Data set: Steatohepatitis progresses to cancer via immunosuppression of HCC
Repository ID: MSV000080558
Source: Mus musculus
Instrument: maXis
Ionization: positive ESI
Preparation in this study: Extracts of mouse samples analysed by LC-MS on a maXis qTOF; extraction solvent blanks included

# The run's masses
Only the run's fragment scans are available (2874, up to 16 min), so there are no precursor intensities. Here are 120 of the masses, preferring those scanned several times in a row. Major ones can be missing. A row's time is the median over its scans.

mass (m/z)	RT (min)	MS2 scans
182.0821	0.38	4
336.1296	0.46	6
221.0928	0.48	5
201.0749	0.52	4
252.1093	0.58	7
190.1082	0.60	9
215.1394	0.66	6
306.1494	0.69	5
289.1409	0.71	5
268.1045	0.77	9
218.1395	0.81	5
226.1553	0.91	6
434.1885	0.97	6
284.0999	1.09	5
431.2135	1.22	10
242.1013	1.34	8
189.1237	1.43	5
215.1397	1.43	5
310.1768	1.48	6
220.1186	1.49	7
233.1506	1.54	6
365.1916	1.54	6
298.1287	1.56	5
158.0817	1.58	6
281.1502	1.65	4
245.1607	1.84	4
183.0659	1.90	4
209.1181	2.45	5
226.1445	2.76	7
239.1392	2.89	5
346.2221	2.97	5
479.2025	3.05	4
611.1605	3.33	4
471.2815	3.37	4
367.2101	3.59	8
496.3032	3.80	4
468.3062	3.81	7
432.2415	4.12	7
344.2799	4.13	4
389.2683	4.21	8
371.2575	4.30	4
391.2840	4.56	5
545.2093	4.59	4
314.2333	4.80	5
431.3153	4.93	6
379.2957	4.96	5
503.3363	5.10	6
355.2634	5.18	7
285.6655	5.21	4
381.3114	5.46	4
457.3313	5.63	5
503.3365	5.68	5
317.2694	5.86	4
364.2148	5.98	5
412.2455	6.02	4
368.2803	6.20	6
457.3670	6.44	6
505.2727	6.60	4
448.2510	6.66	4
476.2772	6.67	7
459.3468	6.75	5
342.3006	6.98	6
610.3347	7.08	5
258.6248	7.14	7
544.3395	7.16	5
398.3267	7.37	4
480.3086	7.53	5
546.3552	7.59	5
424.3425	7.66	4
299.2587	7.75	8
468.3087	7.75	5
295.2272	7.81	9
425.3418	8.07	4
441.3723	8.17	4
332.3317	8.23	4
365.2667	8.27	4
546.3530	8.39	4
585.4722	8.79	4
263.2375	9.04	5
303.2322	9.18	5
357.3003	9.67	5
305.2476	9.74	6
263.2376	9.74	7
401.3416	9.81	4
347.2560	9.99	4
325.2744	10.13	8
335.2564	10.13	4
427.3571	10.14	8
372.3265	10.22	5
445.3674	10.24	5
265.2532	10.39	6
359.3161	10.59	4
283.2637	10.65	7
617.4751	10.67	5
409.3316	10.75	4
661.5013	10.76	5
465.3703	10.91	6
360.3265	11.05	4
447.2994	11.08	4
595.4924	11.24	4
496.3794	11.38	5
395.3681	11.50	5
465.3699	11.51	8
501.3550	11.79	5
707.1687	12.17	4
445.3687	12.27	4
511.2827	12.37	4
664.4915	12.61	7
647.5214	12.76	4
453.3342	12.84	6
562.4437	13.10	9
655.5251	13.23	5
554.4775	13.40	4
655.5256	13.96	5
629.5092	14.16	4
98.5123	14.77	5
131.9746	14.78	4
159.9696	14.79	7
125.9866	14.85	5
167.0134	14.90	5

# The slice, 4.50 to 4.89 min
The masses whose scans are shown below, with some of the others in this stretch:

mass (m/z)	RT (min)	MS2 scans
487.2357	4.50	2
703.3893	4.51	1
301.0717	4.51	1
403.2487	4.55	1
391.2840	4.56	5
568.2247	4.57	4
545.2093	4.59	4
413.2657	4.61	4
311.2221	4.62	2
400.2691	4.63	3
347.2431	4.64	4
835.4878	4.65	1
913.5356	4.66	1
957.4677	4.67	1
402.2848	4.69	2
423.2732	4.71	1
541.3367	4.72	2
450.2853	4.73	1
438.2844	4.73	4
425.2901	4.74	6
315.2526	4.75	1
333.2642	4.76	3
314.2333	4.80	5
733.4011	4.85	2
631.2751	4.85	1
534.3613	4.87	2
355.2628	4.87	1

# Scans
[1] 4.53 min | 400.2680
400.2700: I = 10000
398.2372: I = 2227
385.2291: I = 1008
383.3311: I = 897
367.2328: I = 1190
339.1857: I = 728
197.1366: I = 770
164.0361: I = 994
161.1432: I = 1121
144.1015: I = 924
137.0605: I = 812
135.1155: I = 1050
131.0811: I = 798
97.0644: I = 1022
Ion formula probably C21H38NO6+. A better scan would help confirm this.

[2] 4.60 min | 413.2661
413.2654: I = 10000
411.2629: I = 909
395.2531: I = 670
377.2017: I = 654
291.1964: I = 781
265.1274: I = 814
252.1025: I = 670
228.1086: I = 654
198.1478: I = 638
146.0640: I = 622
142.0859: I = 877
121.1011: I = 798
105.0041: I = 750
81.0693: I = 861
Ion formula probably C24H38NaO4+. A better scan would help confirm this.

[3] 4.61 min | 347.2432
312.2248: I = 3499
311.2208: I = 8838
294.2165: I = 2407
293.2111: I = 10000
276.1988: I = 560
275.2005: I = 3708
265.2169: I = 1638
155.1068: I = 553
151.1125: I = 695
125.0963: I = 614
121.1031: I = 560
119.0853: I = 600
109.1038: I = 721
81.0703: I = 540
C18H35O6+; most likely C18H34O6 as [M+H]+. No structure assigned. (p = 0.97).
Peak formulas, by exact mass:
  81.0703: C6H9+
  119.0853: C9H11+
  125.0963: C8H13O+
  151.1125: C10H15O+
  155.1068: C9H15O2+
  265.2169: C17H29O2+
  275.2005: C18H27O2+
  293.2111: C18H29O3+ loss of 3 H2O
  311.2208: C18H31O4+ loss of 2 H2O
Ranked candidates for C18H34O6 [M+H]+:
  Phloionic acid, O=C(O)CCCCCCCC(O)C(O)CCCCCCCC(=O)O: 46%
  13-(2,3-dihydroxycyclopentyl)-6,7-dihydroxytridecanoic acid, O=C(O)CCCCC(O)C(O)CCCCCCC1CCC(O)C1O: 3%
  none of these: 51%

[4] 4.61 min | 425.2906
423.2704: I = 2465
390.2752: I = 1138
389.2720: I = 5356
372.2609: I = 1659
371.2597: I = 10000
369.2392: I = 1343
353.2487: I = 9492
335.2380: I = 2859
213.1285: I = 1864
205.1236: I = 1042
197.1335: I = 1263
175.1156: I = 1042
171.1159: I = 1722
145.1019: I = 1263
C24H41O6+; most likely C24H40O6 as [M+H]+. No structure assigned. (p = 0.93). Likely class: Steroids and steroid derivatives.
Peak formulas, by exact mass:
  145.1019: C11H13+
  197.1335: C15H17+
  205.1236: C13H17O2+
  213.1285: C15H17O+
  335.2380: C24H31O+
  353.2487: C24H33O2+
  371.2597: C24H35O3+ loss of 3 H2O
  389.2720: C24H37O4+ loss of 2 H2O

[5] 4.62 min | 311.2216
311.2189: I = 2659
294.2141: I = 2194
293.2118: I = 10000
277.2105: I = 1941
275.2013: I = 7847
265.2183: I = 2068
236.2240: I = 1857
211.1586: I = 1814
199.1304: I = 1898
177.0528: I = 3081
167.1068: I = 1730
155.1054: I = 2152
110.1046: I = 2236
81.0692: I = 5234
C18H31O4+; most likely C18H30O4 as [M+H]+. No structure assigned. Some main peaks are unassigned, so the spectrum may be mixed.

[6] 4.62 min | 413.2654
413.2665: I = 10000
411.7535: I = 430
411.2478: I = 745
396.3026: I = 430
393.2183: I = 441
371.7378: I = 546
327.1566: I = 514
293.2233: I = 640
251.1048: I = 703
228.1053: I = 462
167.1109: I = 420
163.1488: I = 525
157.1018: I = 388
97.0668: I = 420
Ion formula probably C24H38NaO4+. A better scan would help confirm this.

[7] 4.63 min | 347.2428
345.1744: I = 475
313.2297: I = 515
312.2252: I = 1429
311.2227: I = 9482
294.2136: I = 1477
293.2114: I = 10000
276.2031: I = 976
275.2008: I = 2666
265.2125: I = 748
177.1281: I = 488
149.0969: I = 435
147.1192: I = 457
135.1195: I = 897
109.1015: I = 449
C18H35O6+; most likely C18H34O6 as [M+H]+. No structure assigned. A better scan would help confirm this. (p = 0.81).
Peak formulas, by exact mass:
  109.1015: C8H13+
  149.0969: C10H13O+
  177.1281: C12H17O+
  275.2008: C18H27O2+
  293.2114: C18H29O3+ loss of 3 H2O
  311.2227: C18H31O4+ loss of 2 H2O
Ranked candidates for C18H34O6 [M+H]+:
  Phloionic acid, O=C(O)CCCCCCCC(O)C(O)CCCCCCCC(=O)O: 39%
  none of these: 61%

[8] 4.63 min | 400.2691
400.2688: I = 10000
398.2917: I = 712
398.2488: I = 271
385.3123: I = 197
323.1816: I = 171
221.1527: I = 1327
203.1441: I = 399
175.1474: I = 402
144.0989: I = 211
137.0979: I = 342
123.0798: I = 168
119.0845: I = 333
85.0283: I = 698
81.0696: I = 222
Ion formula probably C21H38NO6+. (p = 0.80).
Peak formulas, by exact mass:
  81.0696: C6H9+
  85.0283: C4H5O2+
  123.0798: C8H11O+
  175.1474: C13H19+
  203.1441: C14H19O+
  221.1527: C14H21O2+
  400.2688: C21H38NO6+ precursor

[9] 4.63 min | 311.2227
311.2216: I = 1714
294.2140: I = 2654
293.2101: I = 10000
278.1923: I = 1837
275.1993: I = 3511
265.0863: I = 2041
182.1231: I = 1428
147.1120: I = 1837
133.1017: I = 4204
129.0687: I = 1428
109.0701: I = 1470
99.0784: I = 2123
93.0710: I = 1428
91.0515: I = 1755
C18H31O4+; most likely C18H30O4 as [M+H]+. No structure assigned. Some main peaks are unassigned, so the spectrum may be mixed.

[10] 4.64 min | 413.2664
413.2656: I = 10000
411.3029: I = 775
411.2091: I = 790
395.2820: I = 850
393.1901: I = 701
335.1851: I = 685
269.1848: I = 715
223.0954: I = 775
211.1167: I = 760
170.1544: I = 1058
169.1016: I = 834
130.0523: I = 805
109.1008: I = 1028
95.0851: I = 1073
Ion formula probably C24H38NaO4+. A better scan would help confirm this.

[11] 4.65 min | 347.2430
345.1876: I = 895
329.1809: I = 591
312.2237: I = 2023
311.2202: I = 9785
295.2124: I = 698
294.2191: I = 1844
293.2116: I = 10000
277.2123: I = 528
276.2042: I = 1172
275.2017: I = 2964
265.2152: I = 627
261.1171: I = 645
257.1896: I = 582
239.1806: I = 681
C18H35O6+; most likely C18H34O6 as [M+H]+. No structure assigned. A better scan would help confirm this. (p = 0.81).
Peak formulas, by exact mass:
  257.1896: C18H25O+
  265.2152: C17H29O2+
  275.2017: C18H27O2+
  293.2116: C18H29O3+ loss of 3 H2O
  294.2191: C18H30O3+•
  295.2124: C14H31O6+ loss of C4H4
Ranked candidates for C18H34O6 [M+H]+:
  Phloionic acid, O=C(O)CCCCCCCC(O)C(O)CCCCCCCC(=O)O: 39%
  none of these: 61%

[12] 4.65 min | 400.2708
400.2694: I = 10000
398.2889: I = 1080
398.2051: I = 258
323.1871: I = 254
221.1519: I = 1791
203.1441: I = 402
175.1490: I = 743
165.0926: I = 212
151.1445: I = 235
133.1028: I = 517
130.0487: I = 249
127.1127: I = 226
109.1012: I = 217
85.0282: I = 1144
Ion formula probably C21H38NO6+.

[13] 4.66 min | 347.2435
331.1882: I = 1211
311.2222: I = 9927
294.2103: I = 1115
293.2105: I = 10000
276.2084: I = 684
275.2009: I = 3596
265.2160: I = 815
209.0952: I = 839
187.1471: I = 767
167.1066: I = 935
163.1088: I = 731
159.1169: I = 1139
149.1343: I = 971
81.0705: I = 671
C18H35O6+; most likely C18H34O6 as [M+H]+. No structure assigned. (p = 0.94). Likely class: Fatty Acyls.
Peak formulas, by exact mass:
  81.0705: C6H9+
  159.1169: C12H15+
  167.1066: C10H15O2+
  265.2160: C17H29O2+
  275.2009: C18H27O2+
  293.2105: C18H29O3+ loss of 3 H2O
  311.2222: C18H31O4+ loss of 2 H2O
Ranked candidates for C18H34O6 [M+H]+:
  Phloionic acid, O=C(O)CCCCCCCC(O)C(O)CCCCCCCC(=O)O: 46%
  13-(2,3-dihydroxycyclopentyl)-6,7-dihydroxytridecanoic acid, O=C(O)CCCCC(O)C(O)CCCCCCC1CCC(O)C1O: 3%
  none of these: 51%

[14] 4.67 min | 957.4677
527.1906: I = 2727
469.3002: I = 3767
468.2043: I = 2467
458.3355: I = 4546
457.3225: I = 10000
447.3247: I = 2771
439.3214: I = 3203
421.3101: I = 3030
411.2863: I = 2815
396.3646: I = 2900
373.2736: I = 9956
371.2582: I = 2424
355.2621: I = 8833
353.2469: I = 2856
Ion formula probably C47H73O20+.

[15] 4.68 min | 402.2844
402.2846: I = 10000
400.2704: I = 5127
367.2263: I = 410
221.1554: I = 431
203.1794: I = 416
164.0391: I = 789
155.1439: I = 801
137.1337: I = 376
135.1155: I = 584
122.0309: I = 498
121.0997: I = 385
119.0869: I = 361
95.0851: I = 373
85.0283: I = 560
The ion is C21H40NO6+. A better scan would help confirm this.

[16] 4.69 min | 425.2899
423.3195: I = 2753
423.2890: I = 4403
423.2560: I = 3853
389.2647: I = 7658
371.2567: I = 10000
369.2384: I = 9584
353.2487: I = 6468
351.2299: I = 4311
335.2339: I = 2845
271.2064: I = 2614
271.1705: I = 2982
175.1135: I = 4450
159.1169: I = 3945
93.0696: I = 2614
C24H41O6+; most likely C24H40O6 as [M+H]+. No structure assigned.

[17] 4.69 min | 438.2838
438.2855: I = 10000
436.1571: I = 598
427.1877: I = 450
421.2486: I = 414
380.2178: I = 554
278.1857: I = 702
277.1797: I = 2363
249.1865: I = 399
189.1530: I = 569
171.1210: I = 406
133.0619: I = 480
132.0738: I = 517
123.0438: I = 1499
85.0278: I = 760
By mass alone: 85.0278 C4H5O2+.

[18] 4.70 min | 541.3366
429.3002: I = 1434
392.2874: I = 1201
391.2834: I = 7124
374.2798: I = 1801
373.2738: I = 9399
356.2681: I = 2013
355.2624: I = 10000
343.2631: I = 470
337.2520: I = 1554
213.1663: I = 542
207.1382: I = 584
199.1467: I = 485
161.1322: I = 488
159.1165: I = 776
C29H49O9+; most likely C29H48O9 as [M+H]+. No structure assigned. (p = 0.85).
Peak formulas, by exact mass:
  159.1165: C12H15+
  161.1322: C12H17+
  207.1382: C13H19O2+
  343.2631: C23H35O2+
  373.2738: C24H37O3+
  391.2834: C24H39O4+
  429.3002: C27H41O4+

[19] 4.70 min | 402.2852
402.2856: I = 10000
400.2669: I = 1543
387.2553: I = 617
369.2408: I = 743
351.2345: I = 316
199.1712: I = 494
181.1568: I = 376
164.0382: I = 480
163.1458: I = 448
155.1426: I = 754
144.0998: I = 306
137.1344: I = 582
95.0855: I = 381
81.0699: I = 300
Ion formula probably C21H40NO6+.

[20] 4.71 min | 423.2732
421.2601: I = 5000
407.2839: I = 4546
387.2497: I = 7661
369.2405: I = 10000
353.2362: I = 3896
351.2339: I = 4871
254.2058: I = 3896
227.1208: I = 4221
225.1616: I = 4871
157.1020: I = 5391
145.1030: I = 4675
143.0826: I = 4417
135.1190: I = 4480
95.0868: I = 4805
The ion is C24H39O6+. A better scan would help confirm this.

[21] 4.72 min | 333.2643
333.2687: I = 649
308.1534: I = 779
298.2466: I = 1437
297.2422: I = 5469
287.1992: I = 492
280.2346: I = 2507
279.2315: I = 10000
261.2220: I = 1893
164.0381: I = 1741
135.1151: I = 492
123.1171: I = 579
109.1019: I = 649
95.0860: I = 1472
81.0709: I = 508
C18H37O5+; most likely C18H36O5 as [M+H]+. No structure assigned. (p = 0.96). Likely class: Fatty Acyls.
Peak formulas, by exact mass:
  81.0709: C6H9+
  95.0860: C7H11+
  109.1019: C8H13+
  123.1171: C9H15+
  261.2220: C18H29O+
  279.2315: C18H31O2+ loss of 3 H2O
  297.2422: C18H33O3+ loss of 2 H2O

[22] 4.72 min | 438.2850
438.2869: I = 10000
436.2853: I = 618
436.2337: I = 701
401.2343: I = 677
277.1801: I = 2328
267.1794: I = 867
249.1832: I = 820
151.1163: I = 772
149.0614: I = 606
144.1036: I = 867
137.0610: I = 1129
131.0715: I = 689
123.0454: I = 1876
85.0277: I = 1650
acylcarnitine; CAR 17:4;O2; C24H39NO6; [M+H]+.
Peak formulas, by exact mass:
  85.0277: C4H5O2+
  131.0715: C6H11O3+
  137.0610: C8H9O2+
  267.1794: C12H27O6+
  277.1801: C17H25O3+

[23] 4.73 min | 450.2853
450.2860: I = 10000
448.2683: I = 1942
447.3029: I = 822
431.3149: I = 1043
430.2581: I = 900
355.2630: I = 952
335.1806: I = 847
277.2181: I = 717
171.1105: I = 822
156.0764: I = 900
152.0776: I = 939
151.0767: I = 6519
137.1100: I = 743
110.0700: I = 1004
Ion formula probably C25H40NO6+.

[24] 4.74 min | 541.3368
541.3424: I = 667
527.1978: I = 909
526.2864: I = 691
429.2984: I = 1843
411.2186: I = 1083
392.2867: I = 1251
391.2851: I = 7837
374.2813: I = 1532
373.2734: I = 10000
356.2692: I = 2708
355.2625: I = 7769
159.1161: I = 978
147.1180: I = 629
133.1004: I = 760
C29H49O9+; most likely C29H48O9 as [M+H]+. No structure assigned. (p = 0.83). Likely class: Steroids and steroid derivatives.
Peak formulas, by exact mass:
  133.1004: C10H13+
  147.1180: C11H15+
  373.2734: C24H37O3+
  374.2813: C24H38O3+•
  391.2851: C24H39O4+
  429.2984: C27H41O4+
  541.3424: C29H49O9+ precursor

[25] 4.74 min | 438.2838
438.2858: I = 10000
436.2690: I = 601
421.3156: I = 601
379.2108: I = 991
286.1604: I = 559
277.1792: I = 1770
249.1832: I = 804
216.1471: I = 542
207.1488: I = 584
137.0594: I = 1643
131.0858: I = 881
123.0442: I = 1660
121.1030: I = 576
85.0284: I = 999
Losses from the precursor: C3H9N to 379.2108. By mass alone: 131.0858 C10H11+, 85.0284 C4H5O2+.

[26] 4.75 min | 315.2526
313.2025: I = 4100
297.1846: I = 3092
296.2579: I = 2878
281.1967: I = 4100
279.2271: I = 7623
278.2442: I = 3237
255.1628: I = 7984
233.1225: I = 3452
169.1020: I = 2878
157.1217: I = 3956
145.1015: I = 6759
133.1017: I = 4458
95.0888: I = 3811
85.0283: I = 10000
Ion formula probably C18H35O4+.

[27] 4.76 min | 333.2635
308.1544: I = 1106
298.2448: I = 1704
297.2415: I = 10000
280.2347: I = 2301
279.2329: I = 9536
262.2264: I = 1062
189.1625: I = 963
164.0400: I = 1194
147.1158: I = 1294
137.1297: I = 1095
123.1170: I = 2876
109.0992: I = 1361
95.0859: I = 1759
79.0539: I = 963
The ion is C18H37O5+. A better scan would help confirm this. (p = 0.96).
Peak formulas, by exact mass:
  79.0539: C6H7+
  95.0859: C7H11+
  123.1170: C9H15+
  279.2329: C18H31O2+ loss of 3 H2O
  297.2415: C18H33O3+ loss of 2 H2O
Ranked candidates for C18H36O5 [M+H]+:
  Isophloionolic acid, O=C(O)CCCCCCCC(O)C(O)CCCCCCCCO: 11%
  9,10,12-trihydroxyoctadecanoic acid, CCCCCCC(O)CC(O)C(O)CCCCCCCC(=O)O: 4%
  9,10,13-trihydroxystearic acid, CCCCCC(O)CCC(O)C(O)CCCCCCCC(=O)O: 3%
  none of these: 82%

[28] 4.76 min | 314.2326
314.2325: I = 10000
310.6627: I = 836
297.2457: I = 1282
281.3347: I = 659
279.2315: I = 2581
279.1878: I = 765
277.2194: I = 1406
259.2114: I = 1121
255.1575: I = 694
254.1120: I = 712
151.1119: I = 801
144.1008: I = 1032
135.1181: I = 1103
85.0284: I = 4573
CAR 10:1, C17H31NO4, [M+H]+; acylcarnitine by its class-specific fragments. The chain is known only by its carbons and double bonds.
Peak formulas, by exact mass:
  85.0284: C4H5O2+
  135.1181: C10H15+
  151.1119: C10H15O+
  314.2325: C17H32NO4+ precursor

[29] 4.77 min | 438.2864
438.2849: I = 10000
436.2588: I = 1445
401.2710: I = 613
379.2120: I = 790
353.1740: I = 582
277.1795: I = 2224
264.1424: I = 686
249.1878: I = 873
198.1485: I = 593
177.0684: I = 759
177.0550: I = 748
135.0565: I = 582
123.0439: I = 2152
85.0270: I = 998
Losses from the precursor: C3H9N to 379.2120.

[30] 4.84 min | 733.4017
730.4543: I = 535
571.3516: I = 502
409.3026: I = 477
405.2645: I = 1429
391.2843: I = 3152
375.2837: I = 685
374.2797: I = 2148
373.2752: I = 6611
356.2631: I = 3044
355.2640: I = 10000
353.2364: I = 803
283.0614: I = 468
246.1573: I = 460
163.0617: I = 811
C36H61O15+; most likely C36H60O15 as [M+H]+. No structure assigned. (p = 0.92). Likely class: Steroids and steroid derivatives.
Peak formulas, by exact mass:
  283.0614: C16H11O5+
  355.2640: C24H35O2+
  373.2752: C24H37O3+
  391.2843: C24H39O4+
  405.2645: C24H37O5+
  571.3516: C30H51O10+
Ranked candidates for C36H60O15 [M+H]+:
  CC(CCC(=O)O)C1CCC2C3C(O)CC4CC(OC5OC(CO)C(OC6OC(CO)C(O)C(O)C6O)C(O)C5O)CCC4(C)C3CC(O)C12C (in silico): 16%
  CC(CCC(=O)O)C1CCC2C3C(OC4OC(CO)C(O)C(O)C4O)CC4CC(O)CCC4(C)C3CC(OC3OC(CO)C(O)C(O)C3O)C12C: 7%
  CC(CCC(=O)O)C1CCC2C3C(O)CC4CC(OC5OC(CO)C(O)C(OC6OC(CO)C(O)C(O)C6O)C5O)CCC4(C)C3CC(O)C12C (in silico): 5%
  none of these: 72%

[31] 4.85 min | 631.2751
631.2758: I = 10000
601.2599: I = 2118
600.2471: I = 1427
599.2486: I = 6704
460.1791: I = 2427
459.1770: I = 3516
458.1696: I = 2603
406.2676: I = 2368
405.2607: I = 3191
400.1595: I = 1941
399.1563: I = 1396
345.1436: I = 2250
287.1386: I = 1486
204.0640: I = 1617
Losses from the precursor: CH4O to 599.2486.

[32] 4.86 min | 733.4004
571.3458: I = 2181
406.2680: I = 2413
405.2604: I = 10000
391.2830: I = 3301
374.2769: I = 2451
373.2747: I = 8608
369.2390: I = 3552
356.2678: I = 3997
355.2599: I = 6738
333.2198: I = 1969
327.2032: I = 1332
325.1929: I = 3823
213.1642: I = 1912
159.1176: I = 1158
The ion is C36H61O15+. A better scan would help confirm this.

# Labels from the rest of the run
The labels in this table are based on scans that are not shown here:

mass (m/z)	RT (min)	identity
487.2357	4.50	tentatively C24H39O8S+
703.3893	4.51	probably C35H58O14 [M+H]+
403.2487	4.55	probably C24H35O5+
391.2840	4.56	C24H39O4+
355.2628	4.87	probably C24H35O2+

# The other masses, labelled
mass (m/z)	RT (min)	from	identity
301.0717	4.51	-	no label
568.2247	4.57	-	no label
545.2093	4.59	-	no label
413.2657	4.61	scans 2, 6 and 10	tentatively C24H38NaO4+
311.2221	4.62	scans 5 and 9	probably C18H30O4 [M+H]+ (the spectrum may be mixed)
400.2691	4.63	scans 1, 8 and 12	tentatively C21H38NO6+
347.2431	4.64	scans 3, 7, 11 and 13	probably C18H34O6 [M+H]+
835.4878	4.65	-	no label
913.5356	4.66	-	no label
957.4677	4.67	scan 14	tentatively C47H73O20+
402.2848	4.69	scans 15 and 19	probably C21H40NO6+
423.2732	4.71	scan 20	probably C24H39O6+
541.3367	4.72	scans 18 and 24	probably C29H48O9 [M+H]+
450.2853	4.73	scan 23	tentatively C25H40NO6+
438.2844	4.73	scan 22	CAR 17:4;O2, C24H39NO6 [M+H]+
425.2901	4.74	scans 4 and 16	probably C24H40O6 [M+H]+
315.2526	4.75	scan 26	tentatively C18H35O4+
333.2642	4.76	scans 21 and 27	probably C18H36O5 [M+H]+
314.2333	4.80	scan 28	CAR 10:1, C17H31NO4 [M+H]+
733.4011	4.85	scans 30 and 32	probably C36H60O15 [M+H]+
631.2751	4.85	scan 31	no label
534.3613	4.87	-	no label